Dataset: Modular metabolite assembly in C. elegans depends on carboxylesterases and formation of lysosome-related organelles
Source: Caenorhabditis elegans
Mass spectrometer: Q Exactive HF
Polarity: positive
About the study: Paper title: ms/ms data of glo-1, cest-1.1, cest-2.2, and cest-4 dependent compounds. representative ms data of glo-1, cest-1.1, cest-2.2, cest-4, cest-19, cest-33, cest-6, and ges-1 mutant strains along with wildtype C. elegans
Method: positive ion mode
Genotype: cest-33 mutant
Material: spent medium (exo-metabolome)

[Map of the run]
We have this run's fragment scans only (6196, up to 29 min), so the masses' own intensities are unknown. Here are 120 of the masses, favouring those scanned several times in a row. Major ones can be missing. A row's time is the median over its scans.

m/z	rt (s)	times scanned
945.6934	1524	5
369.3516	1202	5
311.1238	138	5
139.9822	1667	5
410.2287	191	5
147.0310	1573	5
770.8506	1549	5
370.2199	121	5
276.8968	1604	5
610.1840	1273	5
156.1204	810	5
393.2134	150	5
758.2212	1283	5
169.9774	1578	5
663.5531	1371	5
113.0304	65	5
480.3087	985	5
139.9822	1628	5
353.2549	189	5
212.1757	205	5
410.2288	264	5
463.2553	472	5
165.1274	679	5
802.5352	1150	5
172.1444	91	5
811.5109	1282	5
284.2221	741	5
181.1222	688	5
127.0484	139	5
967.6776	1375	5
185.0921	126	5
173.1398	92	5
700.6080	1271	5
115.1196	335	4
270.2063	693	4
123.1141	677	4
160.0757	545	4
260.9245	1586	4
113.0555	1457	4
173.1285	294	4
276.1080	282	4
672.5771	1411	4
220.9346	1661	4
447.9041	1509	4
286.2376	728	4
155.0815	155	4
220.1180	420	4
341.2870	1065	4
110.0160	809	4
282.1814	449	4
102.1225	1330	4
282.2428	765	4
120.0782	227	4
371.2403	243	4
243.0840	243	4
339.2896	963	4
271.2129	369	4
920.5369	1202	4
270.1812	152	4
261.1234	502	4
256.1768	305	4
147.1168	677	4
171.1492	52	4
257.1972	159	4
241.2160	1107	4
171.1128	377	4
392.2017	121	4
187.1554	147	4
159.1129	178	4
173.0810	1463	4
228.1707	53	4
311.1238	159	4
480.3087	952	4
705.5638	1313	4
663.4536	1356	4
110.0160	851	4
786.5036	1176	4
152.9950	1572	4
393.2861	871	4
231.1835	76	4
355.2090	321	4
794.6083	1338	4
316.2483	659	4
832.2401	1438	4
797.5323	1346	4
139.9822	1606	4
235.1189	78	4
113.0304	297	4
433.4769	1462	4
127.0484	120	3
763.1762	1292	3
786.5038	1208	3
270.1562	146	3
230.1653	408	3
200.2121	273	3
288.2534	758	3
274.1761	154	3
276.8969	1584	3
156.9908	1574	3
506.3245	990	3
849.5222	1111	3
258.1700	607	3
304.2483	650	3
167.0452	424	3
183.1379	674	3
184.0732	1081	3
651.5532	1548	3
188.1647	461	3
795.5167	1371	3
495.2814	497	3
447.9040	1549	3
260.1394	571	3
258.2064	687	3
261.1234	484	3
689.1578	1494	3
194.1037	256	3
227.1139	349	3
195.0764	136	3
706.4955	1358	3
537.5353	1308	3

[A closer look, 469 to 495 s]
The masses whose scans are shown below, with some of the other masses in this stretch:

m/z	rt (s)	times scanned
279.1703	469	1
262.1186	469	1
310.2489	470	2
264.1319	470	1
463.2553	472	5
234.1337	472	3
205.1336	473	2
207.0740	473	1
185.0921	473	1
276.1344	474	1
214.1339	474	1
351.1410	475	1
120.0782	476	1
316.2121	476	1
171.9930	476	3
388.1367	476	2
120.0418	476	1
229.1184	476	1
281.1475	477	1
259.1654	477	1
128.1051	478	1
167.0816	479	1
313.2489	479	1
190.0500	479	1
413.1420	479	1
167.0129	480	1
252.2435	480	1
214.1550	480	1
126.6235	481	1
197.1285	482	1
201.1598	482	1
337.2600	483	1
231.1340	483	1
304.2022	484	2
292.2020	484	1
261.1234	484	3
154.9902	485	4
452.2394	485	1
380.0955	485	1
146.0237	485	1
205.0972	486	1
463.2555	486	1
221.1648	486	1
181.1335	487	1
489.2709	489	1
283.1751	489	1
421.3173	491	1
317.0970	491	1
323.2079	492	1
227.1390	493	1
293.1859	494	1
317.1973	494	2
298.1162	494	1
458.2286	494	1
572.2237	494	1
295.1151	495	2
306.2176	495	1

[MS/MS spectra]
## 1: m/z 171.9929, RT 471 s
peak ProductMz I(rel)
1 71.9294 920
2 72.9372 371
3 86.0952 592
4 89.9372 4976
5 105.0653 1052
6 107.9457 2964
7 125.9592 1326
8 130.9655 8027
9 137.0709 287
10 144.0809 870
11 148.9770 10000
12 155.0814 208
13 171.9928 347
Likely inorganic or metal-containing ion. (p = 0.80)

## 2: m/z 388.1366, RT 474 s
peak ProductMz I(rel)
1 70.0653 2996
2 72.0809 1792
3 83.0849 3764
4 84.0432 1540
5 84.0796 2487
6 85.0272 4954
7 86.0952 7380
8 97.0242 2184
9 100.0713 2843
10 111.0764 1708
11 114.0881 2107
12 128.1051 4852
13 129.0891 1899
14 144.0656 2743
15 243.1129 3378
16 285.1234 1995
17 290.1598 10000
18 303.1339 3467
Fragments with one fitting formula: 83.0849 C6H11+, 72.0809 C4H10N+, 70.0653 C4H8N+. Possible markers: 70.0653 (proline immonium).

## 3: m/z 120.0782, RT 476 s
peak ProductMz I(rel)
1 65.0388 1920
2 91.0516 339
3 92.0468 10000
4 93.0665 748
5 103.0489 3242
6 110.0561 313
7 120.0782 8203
Neutral losses: C2H4 to 92.0468.

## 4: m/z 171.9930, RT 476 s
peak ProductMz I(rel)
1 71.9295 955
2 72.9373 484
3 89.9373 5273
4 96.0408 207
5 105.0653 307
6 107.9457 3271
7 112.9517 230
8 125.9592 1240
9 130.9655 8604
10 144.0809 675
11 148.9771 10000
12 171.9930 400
Likely inorganic or metal-containing ion. (p = 0.80)

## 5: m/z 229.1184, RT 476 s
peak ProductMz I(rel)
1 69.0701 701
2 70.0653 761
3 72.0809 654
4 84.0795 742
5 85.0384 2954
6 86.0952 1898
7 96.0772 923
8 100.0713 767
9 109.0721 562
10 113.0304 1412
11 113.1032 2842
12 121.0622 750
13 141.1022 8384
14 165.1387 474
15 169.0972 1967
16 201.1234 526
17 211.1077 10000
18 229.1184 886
C10H17N2O4+; most likely C10H16N2O4 as [M+H]+. No structure assigned. (p = 0.96). Likely class: Carboxylic acids and derivatives.
Annotated peaks: m/z 69.0701 C5H9+; m/z 70.0653 C4H8N+; m/z 72.0809 C4H10N+; m/z 84.0795 C5H10N+; m/z 85.0384 C3H5N2O+; m/z 86.0952 C5H12N+; m/z 141.1022 C7H13N2O+ loss of C3H4O3; m/z 169.0972 C8H13N2O2+ loss of C2H4O2; m/z 201.1234 C9H17N2O3+ loss of CO; m/z 211.1077 C10H15N2O3+ loss of H2O; m/z 229.1184 precursor
Structure candidates for C10H16N2O4 [M+H]+, most likely first: CC(C)CC1NC(=O)C(CC(=O)O)NC1=O: 0.17; 2-(5-butan-2-yl-3,6-dioxopiperazin-2-yl)acetic acid, CCC(C)C1NC(=O)C(CC(=O)O)NC1=O (in silico): 0.04; something else: 0.79

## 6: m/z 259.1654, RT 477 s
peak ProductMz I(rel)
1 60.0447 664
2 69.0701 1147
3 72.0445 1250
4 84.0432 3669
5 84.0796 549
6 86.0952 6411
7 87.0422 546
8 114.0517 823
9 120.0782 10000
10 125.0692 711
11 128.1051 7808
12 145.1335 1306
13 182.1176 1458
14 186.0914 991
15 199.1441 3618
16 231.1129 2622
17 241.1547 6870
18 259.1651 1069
C12H23N2O4+; most likely C12H22N2O4 as [M+H]+. No structure assigned. (p = 0.83).
Annotated peaks: m/z 60.0447 C2H6NO+; m/z 69.0701 C5H9+; m/z 72.0445 C3H6NO+; m/z 84.0432 C4H6NO+; m/z 84.0796 C5H10N+; m/z 86.0952 C5H12N+; m/z 145.1335 C7H17N2O+; m/z 182.1176 C10H16NO2+ loss of C2H7NO2; m/z 199.1441 C10H19N2O2+ loss of C2H4O2; m/z 241.1547 C12H21N2O3+ loss of H2O; m/z 259.1651 precursor

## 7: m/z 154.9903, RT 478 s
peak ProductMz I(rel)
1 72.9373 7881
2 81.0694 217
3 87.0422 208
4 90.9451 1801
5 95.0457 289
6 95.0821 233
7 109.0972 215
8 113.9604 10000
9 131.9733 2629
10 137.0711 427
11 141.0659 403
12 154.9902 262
Likely inorganic or metal-containing ion. (p = 0.80)

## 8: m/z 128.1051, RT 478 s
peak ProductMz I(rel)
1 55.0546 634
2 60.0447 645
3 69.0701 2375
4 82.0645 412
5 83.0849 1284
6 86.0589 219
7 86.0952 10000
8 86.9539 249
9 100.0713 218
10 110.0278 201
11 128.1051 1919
Neutral losses: C2H2O to 86.0952. Fragments with one fitting formula: 83.0849 C6H11+.

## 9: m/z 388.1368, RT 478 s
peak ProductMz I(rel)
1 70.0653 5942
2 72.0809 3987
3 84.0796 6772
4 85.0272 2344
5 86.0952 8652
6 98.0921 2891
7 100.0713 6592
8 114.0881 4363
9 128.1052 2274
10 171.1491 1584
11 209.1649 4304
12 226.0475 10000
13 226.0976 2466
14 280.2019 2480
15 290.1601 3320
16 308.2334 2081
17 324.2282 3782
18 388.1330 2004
Fragments with one fitting formula: 171.1491 C9H19N2O+, 72.0809 C4H10N+, 70.0653 C4H8N+. Possible markers: 70.0653 (proline immonium).

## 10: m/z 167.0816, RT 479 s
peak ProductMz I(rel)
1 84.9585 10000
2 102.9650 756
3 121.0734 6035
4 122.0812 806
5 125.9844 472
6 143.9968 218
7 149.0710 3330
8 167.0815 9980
Ion formula probably C8H11N2O2+. The call may need more than this one scan.

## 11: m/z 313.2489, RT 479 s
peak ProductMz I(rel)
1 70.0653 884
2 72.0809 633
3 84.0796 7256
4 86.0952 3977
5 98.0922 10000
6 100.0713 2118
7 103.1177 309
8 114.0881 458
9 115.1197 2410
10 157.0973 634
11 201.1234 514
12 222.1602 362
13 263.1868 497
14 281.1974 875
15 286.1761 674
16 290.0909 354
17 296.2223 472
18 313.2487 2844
Ion formula probably C17H33N2O3+. Much of the strong signal is not assigned to this ion.

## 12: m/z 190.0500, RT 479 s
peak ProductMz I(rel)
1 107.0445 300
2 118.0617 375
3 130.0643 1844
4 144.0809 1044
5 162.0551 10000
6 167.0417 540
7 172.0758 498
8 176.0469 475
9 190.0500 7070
C10H8NO3+; most likely C10H7NO3 as [M+H]+. No structure assigned. (p = 0.98).
Annotated peaks: m/z 162.0551 C9H8NO2+ loss of CO; m/z 190.0500 precursor
Structure candidates for C10H7NO3 [M+H]+, most likely first: Kynurenic acid, O=C(O)c1cc(=O)c2ccccc2[nH]1: 0.34; 8-hydroxy-2-quinolinecarboxylic acid, O=C(O)c1ccc2cccc(O)c2n1: 0.09; 1-oxo-1,2-dihydroisoquinoline-3-carboxylic acid, O=C(O)c1cc2ccccc2c(O)n1: 0.04; something else: 0.53

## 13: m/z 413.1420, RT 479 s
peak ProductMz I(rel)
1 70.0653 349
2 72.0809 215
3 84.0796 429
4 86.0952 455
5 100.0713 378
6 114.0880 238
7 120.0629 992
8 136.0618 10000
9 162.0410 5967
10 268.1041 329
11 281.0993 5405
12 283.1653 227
N6-Threonylcarbamoyladenosine, CC(O)C(NC(=O)Nc1ncnc2c1ncn2C1OC(CO)C(O)C1O)C(=O)O or a close isomer (C15H20N6O8, [M+H]+). (p = 0.93). Likely class: Purine nucleosides.
Annotated peaks: m/z 84.0796 C5H10N+; m/z 86.0952 C5H12N+; m/z 136.0618 C5H6N5+; m/z 162.0410 C6H4N5O+; m/z 281.0993 C12H15N3O5+•
Structure candidates for C15H20N6O8 [M+H]+, most likely first: N6-Threonylcarbamoyladenosine, CC(O)C(NC(=O)Nc1ncnc2c1ncn2C1OC(CO)C(O)C1O)C(=O)O: 0.38; something else: 0.62

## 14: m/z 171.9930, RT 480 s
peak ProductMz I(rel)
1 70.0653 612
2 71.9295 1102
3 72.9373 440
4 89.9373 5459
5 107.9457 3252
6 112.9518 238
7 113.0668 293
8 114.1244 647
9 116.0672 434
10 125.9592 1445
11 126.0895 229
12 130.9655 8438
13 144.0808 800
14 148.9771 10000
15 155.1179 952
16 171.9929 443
Likely inorganic or metal-containing ion. (p = 0.80)

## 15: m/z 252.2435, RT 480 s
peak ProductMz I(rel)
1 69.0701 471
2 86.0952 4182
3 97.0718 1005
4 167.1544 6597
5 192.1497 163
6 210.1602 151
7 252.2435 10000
Ion formula probably C15H30N3+. (p = 0.51).
Annotated peaks: m/z 69.0701 C5H9+; m/z 86.0952 C5H12N+; m/z 167.1544 C10H19N2+ loss of C5H11N; m/z 252.2435 precursor
Structure candidates for C15H29N3 [M+H]+, most likely first: 1-(2-methyl-1-piperidin-1-ylpyrrolidin-2-yl)piperidine, CC1(N2CCCCC2)CCCN1N1CCCCC1: 0.15; something else: 0.85

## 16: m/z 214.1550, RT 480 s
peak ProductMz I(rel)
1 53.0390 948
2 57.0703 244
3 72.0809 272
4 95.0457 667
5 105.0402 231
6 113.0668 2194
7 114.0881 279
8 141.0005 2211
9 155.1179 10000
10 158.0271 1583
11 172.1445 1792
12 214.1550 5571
C10H20N3O2+; most likely C10H19N3O2 as [M+H]+. No structure assigned. (p = 0.90).
Annotated peaks: m/z 53.0390 C4H5+; m/z 155.1179 C8H15N2O+ loss of C2H5NO; m/z 172.1445 C8H18N3O+ loss of C2H2O; m/z 214.1550 precursor
Structure candidates for C10H19N3O2 [M+H]+, most likely first: CC(=O)NCCCCN1CCCNC1=O (in silico): 0.13; something else: 0.87

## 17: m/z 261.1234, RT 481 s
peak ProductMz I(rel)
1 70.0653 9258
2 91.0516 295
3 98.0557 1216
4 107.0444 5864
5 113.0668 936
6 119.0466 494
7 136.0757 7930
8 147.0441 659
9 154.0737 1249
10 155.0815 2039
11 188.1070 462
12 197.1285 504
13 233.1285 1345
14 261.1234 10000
Putatively cyclo(tyrosyl-prolyl) (C14H16N2O3, [M+H]+): O=C1C(Cc2ccc(O)cc2)N=C(O)C2CCCN12.
Annotated peaks: m/z 70.0653 C4H8N+ pyrrolinium (proline/pyrrolidine immonium); m/z 107.0444 C2H7N2O3+; m/z 136.0757 C8H10NO+ tyrosine immonium; m/z 147.0441 C9H7O2+; m/z 154.0737 C7H10N2O2+•; m/z 155.0815 C7H11N2O2+; m/z 188.1070 C12H14NO+ loss of C2H3NO2; m/z 233.1285 C13H17N2O2+ loss of CO; m/z 261.1234 precursor

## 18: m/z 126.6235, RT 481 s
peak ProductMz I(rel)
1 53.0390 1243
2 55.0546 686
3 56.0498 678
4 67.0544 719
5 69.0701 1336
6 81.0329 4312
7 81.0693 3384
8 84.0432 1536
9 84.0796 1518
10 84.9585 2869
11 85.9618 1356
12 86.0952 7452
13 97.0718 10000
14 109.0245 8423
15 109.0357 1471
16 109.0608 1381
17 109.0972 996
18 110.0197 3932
Unknown.

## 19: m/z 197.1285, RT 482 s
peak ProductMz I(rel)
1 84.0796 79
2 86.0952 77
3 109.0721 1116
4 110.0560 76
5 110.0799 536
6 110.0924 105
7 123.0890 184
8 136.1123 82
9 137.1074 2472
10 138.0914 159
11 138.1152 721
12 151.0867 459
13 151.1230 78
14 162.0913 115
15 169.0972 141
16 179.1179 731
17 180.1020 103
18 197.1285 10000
C10H17N2O2+; most likely C10H16N2O2 as [M+H]+. No structure assigned. (p = 0.92).
Annotated peaks: m/z 137.1074 C8H13N2+ loss of C2H4O2; m/z 138.0914 C8H12NO+ loss of C2H5NO; m/z 151.0867 C8H11N2O+ loss of C2H6O; m/z 162.0913 C10H12NO+ loss of H2O + NH3; m/z 169.0972 C8H13N2O2+ loss of C2H4; m/z 179.1179 C10H15N2O+ loss of H2O; m/z 180.1020 C10H14NO2+ loss of NH3; m/z 197.1285 precursor

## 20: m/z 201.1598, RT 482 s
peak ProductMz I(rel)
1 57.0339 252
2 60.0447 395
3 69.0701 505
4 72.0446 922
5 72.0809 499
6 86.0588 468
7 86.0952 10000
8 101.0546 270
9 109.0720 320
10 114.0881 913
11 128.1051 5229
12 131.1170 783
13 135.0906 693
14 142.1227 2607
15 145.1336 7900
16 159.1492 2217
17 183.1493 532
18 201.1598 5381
C10H21N2O2+; most likely C10H20N2O2 as [M+H]+. No structure assigned. (p = 0.98). Likely class: Carboxylic acids and derivatives.
Annotated peaks: m/z 69.0701 C5H9+; m/z 72.0446 C3H6NO+; m/z 72.0809 C4H10N+; m/z 86.0588 C4H8NO+; m/z 86.0952 C5H12N+; m/z 131.1170 C6H15N2O+ loss of C4H6O; m/z 135.0906 C8H11N2+; m/z 142.1227 C8H16NO+ loss of C2H5NO; m/z 145.1336 C7H17N2O+ loss of C3H4O; m/z 159.1492 C8H19N2O+ loss of C2H2O; m/z 183.1493 C10H19N2O+ loss of H2O; m/z 201.1598 precursor
Structure candidates for C10H20N2O2 [M+H]+, most likely first: CCC(=O)NCCCCCNC(C)=O (in silico): 0.24; something else: 0.76

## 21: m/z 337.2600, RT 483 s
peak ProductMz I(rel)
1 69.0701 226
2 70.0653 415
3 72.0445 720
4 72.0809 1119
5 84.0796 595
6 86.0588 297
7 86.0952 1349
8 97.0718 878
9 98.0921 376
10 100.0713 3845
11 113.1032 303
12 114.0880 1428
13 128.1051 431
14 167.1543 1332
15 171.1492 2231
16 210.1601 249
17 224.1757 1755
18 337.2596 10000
Fragments with one fitting formula: 72.0809 C4H10N+, 72.0445 C3H6NO+, 70.0653 C4H8N+, 69.0701 C5H9+.

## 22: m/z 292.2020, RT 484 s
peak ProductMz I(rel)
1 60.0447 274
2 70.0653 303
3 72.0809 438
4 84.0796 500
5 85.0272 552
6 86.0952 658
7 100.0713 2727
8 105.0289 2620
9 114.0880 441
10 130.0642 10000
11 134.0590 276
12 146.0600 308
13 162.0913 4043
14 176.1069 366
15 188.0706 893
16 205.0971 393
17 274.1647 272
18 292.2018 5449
C16H26N3O2+; most likely C16H25N3O2 as [M+H]+. No structure assigned. (p = 0.83).
Annotated peaks: m/z 72.0809 C4H10N+; m/z 84.0796 C5H10N+; m/z 86.0952 C5H12N+; m/z 130.0642 C9H8N+; m/z 162.0913 C10H12NO+; m/z 292.2018 precursor

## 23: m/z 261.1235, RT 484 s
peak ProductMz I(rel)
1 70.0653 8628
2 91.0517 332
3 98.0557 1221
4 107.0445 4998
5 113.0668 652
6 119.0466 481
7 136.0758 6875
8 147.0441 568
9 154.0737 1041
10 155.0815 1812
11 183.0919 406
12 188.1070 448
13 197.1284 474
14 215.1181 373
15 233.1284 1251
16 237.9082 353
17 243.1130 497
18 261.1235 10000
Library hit: cyclo(tyrosyl-prolyl); C14H16N2O3; [M+H]+; O=C1C(Cc2ccc(O)cc2)N=C(O)C2CCCN12. No standard was run, so an isomer is possible. Class: Carboxylic acids and derivatives.
Annotated peaks: m/z 70.0653 C4H8N+ pyrrolinium (proline/pyrrolidine immonium); m/z 107.0445 C2H7N2O3+; m/z 136.0758 C8H10NO+ tyrosine immonium; m/z 147.0441 C9H7O2+; m/z 154.0737 C7H10N2O2+•; m/z 155.0815 C7H11N2O2+; m/z 188.1070 C12H14NO+ loss of C2H3NO2; m/z 233.1284 C13H17N2O2+ loss of CO; m/z 261.1235 precursor

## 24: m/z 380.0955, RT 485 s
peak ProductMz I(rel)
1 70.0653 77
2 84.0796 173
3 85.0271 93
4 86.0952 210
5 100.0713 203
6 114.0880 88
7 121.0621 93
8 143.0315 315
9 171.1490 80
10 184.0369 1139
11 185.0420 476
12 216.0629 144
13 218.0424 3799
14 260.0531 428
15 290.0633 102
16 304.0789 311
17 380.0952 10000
C15H19NNaO9+; most likely C15H19NO9 as [M+Na]+. No structure assigned. (p = 0.75).
Annotated peaks: m/z 84.0796 C5H10N+; m/z 86.0952 C5H12N+; m/z 143.0315 C4H8NaO4+; m/z 184.0369 C9H7NNaO2+; m/z 218.0424 C9H9NNaO4+; m/z 304.0789 C13H15NNaO6+ loss of C2H4O3; m/z 380.0952 precursor
Structure candidates for C15H19NO9 [M+Na]+, most likely first: cyclo-dopa 5-O-glucoside, O=C(O)C1Cc2cc(OC3OC(CO)C(O)C(O)C3O)c(O)cc2N1: 0.16; something else: 0.84

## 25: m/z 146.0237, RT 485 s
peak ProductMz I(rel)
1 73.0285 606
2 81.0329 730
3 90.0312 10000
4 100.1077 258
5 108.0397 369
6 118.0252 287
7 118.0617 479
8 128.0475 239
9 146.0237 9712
Ion formula probably C8H4NO2+. The call may need more than this one scan.

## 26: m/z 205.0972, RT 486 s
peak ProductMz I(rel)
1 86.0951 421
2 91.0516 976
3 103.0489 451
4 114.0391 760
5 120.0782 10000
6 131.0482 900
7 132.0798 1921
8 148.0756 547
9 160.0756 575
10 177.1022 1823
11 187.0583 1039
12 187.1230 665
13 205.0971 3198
Ion formula probably C11H13N2O2+. The call may need more than this one scan. Much of the strong signal is not assigned to this ion.

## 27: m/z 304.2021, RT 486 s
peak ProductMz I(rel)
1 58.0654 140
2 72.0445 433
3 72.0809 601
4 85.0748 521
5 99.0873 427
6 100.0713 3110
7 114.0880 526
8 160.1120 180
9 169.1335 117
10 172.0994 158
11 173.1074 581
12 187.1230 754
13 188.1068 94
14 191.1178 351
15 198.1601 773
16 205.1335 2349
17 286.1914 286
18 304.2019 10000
C17H26N3O2+; most likely C17H25N3O2 as [M+H]+. No structure assigned. (p = 0.76).
Annotated peaks: m/z 58.0654 C3H8N+; m/z 72.0445 C3H6NO+; m/z 72.0809 C4H10N+; m/z 85.0748 C4H9N2+; m/z 160.1120 C11H14N+; m/z 173.1074 C11H13N2+; m/z 187.1230 C12H15N2+; m/z 191.1178 C11H15N2O+; m/z 198.1601 C10H20N3O+; m/z 205.1335 C12H17N2O+ loss of C5H9NO; m/z 304.2019 precursor

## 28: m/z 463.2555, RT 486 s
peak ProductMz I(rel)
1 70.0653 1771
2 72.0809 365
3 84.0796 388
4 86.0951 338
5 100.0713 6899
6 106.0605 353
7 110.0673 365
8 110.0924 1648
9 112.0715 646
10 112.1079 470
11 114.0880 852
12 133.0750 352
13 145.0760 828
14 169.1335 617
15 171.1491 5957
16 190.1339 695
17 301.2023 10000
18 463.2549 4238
Neutral losses: C6H10O5 to 301.2023. Fragments with one fitting formula: 70.0653 C4H8N+. Possible markers: 70.0653 (proline immonium).

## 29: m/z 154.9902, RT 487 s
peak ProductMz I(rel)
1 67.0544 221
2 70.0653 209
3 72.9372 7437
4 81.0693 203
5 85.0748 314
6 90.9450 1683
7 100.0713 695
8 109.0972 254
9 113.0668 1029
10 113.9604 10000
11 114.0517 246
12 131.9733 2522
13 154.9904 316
Likely inorganic or metal-containing ion. (p = 0.80)

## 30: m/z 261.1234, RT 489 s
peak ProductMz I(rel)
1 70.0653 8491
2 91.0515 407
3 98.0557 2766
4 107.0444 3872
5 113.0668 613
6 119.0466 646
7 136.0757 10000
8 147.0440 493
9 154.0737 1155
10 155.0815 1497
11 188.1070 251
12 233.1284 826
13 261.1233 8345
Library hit: cyclo(tyrosyl-prolyl); C14H16N2O3; [M+H]+; O=C1C(Cc2ccc(O)cc2)N=C(O)C2CCCN12.
Annotated peaks: m/z 70.0653 C4H8N+ pyrrolinium (proline/pyrrolidine immonium); m/z 107.0444 C2H7N2O3+; m/z 136.0757 C8H10NO+ tyrosine immonium; m/z 147.0440 C9H7O2+; m/z 154.0737 C7H10N2O2+•; m/z 155.0815 C7H11N2O2+; m/z 188.1070 C12H14NO+ loss of C2H3NO2; m/z 233.1284 C13H17N2O2+ loss of CO; m/z 261.1233 precursor

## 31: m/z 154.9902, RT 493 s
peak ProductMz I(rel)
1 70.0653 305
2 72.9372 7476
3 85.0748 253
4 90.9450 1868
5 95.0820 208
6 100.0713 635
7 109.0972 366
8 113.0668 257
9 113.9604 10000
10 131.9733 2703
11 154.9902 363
Likely inorganic or metal-containing ion. (p = 0.80)

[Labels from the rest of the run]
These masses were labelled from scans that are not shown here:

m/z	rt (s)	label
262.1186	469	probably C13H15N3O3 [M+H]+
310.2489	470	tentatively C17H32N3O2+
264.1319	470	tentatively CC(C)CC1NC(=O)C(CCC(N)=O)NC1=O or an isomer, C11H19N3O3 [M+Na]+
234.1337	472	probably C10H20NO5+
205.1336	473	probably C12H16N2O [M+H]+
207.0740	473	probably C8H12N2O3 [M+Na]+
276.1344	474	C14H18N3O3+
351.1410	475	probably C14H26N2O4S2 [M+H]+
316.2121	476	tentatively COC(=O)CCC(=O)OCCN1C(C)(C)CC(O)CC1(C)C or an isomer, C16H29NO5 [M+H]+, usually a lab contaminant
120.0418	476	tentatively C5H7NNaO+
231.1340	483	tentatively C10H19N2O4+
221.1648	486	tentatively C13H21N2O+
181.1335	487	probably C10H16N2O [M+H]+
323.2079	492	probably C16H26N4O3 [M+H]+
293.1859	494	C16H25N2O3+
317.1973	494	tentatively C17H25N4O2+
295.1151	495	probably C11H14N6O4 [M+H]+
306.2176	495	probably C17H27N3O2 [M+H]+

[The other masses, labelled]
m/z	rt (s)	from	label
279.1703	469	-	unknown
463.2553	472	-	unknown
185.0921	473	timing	probably [M+H]+ of the molecule that gives 207.0740 (C8H12N2O3)
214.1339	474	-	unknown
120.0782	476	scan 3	unknown
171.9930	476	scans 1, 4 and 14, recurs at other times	probably an inorganic or metal-containing ion (perhaps background, or a peak's tail)
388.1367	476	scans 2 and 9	unknown
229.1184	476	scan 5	probably C10H16N2O4 [M+H]+
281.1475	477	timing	probably [M+Na]+ of the molecule that gives 259.1654 (C12H22N2O4)
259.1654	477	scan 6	probably C12H22N2O4 [M+H]+
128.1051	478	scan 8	unknown
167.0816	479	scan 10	tentatively C8H11N2O2+
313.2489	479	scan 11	tentatively C17H33N2O3+ (the spectrum may be mixed)
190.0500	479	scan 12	probably C10H7NO3 [M+H]+
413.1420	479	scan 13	N6-Threonylcarbamoyladenosine or an isomer, C15H20N6O8 [M+H]+
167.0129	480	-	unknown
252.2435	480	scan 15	tentatively C15H30N3+
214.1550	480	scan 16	probably C10H19N3O2 [M+H]+
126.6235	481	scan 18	unknown
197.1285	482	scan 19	probably C10H16N2O2 [M+H]+
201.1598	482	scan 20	probably C10H20N2O2 [M+H]+
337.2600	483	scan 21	unknown
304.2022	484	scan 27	probably C17H25N3O2 [M+H]+
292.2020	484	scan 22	probably C16H25N3O2 [M+H]+
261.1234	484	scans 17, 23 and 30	putatively cyclo(tyrosyl-prolyl), C14H16N2O3 [M+H]+
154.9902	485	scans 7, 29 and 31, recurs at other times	probably an inorganic or metal-containing ion (perhaps background, or a peak's tail)
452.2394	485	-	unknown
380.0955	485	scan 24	probably C15H19NO9 [M+Na]+
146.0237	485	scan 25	tentatively C8H4NO2+
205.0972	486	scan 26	tentatively C11H13N2O2+ (the spectrum may be mixed)
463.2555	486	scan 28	unknown
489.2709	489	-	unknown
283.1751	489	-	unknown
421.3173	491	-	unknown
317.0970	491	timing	probably [M+Na]+ of the molecule that gives 295.1151 (C11H14N6O4)
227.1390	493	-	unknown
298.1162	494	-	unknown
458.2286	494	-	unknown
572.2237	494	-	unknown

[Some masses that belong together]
- At 473 s, 2 masses probably come from one molecule, C8H12N2O3: 207.0740 [M+Na]+ and 185.0921 [M+H]+.
- At 477 s, 2 masses probably come from one molecule, C12H22N2O4: 259.1654 [M+H]+ and 281.1475 [M+Na]+.
- At 495 s, 2 masses probably come from one molecule, C11H14N6O4: 295.1151 [M+H]+ and 317.0970 [M+Na]+.